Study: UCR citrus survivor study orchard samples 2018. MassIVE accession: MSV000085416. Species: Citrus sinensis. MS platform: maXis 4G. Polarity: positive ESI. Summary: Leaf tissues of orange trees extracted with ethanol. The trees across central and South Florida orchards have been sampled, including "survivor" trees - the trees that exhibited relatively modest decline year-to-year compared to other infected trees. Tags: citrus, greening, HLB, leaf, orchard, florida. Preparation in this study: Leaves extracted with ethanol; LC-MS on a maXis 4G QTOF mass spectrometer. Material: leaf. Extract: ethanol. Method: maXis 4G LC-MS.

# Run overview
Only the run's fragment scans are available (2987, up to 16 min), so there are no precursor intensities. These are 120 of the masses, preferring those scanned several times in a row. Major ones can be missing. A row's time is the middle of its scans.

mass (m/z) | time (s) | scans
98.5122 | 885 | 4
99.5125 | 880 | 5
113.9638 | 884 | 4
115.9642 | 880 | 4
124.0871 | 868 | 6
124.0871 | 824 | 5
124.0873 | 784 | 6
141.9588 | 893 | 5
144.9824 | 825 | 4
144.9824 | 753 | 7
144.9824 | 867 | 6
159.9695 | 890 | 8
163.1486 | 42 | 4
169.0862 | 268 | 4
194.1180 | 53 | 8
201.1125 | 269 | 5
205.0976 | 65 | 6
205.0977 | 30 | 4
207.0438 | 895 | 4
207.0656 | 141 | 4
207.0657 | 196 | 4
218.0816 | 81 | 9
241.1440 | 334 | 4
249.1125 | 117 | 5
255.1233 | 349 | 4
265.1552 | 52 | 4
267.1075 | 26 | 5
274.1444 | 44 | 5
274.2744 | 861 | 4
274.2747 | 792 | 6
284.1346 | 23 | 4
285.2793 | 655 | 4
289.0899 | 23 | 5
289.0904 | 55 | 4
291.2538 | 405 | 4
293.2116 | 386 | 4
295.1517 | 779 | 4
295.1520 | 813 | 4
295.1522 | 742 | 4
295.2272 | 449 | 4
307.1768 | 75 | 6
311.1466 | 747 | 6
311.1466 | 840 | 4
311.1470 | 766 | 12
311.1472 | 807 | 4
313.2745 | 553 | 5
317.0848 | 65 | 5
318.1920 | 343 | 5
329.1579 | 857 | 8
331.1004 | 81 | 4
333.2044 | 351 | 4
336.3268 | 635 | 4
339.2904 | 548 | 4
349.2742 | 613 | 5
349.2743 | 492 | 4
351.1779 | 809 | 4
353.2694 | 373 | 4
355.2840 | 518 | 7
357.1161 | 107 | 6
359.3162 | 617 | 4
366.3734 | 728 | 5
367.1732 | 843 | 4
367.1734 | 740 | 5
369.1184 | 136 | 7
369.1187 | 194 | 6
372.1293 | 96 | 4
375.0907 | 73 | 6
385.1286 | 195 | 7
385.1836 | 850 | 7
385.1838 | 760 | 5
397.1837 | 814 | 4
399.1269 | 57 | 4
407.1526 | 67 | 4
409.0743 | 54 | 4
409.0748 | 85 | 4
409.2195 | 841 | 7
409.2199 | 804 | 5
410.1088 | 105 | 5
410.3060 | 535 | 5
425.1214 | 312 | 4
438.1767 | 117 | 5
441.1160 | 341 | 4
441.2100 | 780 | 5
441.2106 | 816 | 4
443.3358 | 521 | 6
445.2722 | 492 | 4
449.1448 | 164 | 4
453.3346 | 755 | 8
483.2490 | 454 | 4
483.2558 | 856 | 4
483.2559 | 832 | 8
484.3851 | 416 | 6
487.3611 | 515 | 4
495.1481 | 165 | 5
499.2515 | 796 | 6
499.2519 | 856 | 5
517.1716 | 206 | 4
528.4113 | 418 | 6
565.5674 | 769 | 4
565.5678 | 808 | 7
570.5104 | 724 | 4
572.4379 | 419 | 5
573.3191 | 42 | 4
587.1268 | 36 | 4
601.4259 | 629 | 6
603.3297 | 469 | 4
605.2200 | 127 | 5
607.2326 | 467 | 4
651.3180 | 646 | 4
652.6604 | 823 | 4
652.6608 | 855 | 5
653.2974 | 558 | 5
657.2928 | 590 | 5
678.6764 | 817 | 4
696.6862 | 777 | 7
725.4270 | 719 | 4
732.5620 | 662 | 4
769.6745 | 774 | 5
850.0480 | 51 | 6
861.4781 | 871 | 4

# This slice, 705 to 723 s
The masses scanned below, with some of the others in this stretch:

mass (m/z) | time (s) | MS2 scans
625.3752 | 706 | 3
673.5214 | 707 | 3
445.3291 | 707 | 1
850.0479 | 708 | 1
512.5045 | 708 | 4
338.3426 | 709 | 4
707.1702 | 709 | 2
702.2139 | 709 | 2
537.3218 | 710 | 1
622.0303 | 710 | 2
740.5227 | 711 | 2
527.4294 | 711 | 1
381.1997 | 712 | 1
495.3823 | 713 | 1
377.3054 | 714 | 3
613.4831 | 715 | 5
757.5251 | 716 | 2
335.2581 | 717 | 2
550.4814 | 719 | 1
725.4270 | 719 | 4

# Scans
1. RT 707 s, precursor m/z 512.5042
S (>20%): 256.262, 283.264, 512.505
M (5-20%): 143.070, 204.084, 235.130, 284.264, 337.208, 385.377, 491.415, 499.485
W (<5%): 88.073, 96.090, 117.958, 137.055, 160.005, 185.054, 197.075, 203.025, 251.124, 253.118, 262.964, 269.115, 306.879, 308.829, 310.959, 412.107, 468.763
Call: Ion formula C32H66NO3+; adduct and structure open.

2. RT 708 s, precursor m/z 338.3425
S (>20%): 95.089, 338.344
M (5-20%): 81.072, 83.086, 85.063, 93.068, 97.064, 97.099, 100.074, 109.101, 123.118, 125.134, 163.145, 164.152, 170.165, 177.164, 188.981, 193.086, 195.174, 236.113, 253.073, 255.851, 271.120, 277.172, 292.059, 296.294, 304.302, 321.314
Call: Ion formula C22H44NO+; adduct and structure open. A better scan would help confirm this.

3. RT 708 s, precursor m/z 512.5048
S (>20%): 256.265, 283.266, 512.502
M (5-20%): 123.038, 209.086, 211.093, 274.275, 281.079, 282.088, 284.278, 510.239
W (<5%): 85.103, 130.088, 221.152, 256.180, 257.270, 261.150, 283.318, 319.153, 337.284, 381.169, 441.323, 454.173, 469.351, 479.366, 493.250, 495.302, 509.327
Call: Tentative composition C32H66NO3+.

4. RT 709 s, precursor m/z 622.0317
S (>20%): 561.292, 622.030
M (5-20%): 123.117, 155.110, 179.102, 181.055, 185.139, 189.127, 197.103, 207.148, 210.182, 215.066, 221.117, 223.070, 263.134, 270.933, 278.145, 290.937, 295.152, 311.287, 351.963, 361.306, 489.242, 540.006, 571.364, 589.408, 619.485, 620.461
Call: By mass alone: 123.117 C9H15+.

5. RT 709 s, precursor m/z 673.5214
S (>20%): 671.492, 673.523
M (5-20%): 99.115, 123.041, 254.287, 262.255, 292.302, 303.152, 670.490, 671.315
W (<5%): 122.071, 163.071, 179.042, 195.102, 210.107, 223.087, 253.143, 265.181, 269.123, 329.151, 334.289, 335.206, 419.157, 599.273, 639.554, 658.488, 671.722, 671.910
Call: By mass alone: 122.071 C6H8N3+.

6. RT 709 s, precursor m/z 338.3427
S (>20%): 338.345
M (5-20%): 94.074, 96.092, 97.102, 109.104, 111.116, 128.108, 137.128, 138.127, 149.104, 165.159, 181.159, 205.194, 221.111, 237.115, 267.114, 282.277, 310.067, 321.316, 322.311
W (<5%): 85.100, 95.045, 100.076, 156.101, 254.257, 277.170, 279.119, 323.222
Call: Neutral losses: NH3 to 321.316. By mass alone: 111.116 C8H15+, 100.076 C5H10NO+, 97.102 C7H13+.

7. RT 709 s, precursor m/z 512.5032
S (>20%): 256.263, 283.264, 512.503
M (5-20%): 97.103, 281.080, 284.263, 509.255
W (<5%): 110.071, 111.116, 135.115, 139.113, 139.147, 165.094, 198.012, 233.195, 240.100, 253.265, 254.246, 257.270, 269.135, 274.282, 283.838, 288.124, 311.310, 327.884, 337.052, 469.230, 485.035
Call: Ion formula C32H66NO3+; adduct and structure open. A better scan would help confirm this. (p = 0.91).
Fragment ions: m/z 256.263 C16H34NO+; m/z 283.264 C18H35O2+; m/z 512.503 precursor

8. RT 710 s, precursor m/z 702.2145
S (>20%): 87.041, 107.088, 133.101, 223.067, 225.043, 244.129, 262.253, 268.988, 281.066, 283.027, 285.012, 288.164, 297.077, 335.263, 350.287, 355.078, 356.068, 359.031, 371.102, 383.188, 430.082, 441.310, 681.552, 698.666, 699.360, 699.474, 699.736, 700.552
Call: Likely siloxane background ion. A better scan would help confirm this. (p = 0.93)

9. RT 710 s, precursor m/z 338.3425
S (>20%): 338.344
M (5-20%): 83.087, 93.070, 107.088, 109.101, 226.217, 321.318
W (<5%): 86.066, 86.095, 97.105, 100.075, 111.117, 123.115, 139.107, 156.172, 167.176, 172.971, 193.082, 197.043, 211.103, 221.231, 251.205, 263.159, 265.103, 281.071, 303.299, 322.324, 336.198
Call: By mass alone: 111.117 C8H15+, 109.101 C8H13+, 93.070 C7H9+.

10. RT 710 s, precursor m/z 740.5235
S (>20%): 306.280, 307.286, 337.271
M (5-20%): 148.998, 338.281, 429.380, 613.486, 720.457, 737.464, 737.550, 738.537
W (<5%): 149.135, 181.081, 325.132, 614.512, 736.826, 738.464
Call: [M+H]+ of C41H74NO8P; probably LNAPE 18:2/N-18:2, CCCCCC=CCC=CCCCCCCCC(=O)NCCOP(=O)(O)OCC(O)COC(=O)CCCCCCCC=CCC=CCCCCC or a near isomer. (p = 0.75).
Fragment ions: m/z 306.280 C20H36NO+; m/z 338.281 C17H41NO3P+
Possible structures for C41H74NO8P [M+H]+ (probability): 0.31 LNAPE 18:2/N-18:2, CCCCCC=CCC=CCCCCCCCC(=O)NCCOP(=O)(O)OCC(O)COC(=O)CCCCCCCC=CCC=CCCCCC; 0.26 CCCCCC=CCC=CCCCCCCCC(=O)NCCOP(=O)(O)OCC(O)COC(=O)CCCCCCCC=CC=CCCCCCC; 0.43 not listed

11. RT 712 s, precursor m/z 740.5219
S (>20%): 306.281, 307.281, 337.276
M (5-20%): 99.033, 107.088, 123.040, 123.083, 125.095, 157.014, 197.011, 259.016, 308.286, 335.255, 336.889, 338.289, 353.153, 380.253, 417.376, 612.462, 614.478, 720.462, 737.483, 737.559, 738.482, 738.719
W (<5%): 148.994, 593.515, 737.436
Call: Tentative composition C41H75NO8P+.

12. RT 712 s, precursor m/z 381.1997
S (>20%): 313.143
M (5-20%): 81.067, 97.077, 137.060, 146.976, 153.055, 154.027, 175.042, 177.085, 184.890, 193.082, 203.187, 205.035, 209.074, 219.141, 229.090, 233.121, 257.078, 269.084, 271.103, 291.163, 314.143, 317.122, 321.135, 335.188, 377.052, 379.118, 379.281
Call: By mass alone: 153.055 C8H9O3+, 137.060 C8H9O2+.

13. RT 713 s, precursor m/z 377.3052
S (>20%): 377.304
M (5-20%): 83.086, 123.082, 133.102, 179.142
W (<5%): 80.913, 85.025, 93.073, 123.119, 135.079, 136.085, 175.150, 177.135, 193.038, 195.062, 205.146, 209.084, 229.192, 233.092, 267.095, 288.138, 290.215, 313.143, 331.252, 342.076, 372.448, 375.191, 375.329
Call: Tentative composition C24H41O3+.

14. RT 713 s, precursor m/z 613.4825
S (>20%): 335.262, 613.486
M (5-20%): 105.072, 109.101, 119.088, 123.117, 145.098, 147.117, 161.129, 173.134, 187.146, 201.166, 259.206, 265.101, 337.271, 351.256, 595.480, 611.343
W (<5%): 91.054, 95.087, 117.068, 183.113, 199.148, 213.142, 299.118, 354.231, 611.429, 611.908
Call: Ion formula C39H65O5+; adduct and structure open. A better scan would help confirm this.

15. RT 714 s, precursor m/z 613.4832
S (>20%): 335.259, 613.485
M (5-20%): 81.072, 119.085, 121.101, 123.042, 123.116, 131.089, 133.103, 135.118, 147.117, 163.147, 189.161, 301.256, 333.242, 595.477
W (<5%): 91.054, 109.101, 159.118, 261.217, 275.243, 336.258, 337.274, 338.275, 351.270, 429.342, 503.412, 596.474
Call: Tentative composition C39H65O5+.

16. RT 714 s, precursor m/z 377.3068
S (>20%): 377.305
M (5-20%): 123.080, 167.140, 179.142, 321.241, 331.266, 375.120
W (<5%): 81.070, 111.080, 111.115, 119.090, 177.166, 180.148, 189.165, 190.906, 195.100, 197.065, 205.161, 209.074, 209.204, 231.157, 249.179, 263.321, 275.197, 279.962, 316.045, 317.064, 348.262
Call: Ion formula C24H41O3+; adduct and structure open. A better scan would help confirm this.

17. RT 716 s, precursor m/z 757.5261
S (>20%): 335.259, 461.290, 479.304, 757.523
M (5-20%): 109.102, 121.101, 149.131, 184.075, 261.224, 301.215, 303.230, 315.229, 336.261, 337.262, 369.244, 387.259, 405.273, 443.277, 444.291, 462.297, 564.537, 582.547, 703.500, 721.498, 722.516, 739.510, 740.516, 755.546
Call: By mass alone: 121.101 C9H13+, 109.102 C8H13+.

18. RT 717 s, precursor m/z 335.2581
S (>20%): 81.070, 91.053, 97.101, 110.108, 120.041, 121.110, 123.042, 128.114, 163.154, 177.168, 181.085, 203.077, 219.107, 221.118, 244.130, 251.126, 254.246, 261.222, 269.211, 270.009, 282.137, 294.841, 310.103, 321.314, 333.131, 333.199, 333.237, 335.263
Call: By mass alone: 97.101 C7H13+, 81.070 C6H9+.

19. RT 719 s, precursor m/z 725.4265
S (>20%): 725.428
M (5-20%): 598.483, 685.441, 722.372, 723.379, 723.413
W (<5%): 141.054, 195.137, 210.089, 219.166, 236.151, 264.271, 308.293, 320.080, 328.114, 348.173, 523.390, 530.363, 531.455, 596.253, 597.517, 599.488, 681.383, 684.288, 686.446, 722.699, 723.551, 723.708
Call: Tentative composition C42H61O10+. A better scan would help confirm this.

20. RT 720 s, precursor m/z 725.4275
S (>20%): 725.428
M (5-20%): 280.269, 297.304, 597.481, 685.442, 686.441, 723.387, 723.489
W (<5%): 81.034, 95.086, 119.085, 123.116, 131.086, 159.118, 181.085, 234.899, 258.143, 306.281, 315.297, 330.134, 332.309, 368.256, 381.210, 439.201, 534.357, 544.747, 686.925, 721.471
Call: Tentative composition C42H61O10+. A better scan would help confirm this.

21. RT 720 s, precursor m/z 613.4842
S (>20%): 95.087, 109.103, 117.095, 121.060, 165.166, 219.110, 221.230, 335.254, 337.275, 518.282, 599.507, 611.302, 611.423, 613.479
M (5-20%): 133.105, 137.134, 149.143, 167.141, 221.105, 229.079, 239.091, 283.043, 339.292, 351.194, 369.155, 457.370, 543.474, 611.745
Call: Ion formula C39H65O5+; adduct and structure open. A better scan would help confirm this. Some main peaks are unassigned, so the spectrum may be mixed.

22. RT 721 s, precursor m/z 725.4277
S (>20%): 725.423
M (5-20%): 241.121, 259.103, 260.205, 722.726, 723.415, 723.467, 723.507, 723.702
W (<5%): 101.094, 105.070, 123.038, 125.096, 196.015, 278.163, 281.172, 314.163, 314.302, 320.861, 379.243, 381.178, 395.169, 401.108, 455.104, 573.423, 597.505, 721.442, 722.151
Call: Tentative composition C42H61O10+. A better scan would help confirm this.

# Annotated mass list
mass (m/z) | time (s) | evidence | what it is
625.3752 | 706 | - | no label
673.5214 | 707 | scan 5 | no label
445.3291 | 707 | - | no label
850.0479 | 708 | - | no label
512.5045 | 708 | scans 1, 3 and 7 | probably C32H66NO3+
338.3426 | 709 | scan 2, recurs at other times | probably C22H44NO+ (perhaps background, or a peak's tail)
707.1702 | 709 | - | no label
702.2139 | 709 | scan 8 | probably a siloxane background ion
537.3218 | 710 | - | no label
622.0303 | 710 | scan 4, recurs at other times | no label (perhaps background, or a peak's tail)
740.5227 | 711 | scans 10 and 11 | likely LNAPE 18:2/N-18:2 or an isomer, C41H74NO8P [M+H]+
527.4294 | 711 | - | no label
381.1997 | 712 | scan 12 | no label
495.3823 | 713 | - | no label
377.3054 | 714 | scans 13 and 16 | tentatively C24H41O3+
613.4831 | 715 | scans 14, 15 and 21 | probably C39H65O5+
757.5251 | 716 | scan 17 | no label
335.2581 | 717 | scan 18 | no label
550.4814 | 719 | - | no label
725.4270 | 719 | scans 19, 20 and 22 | tentatively C42H61O10+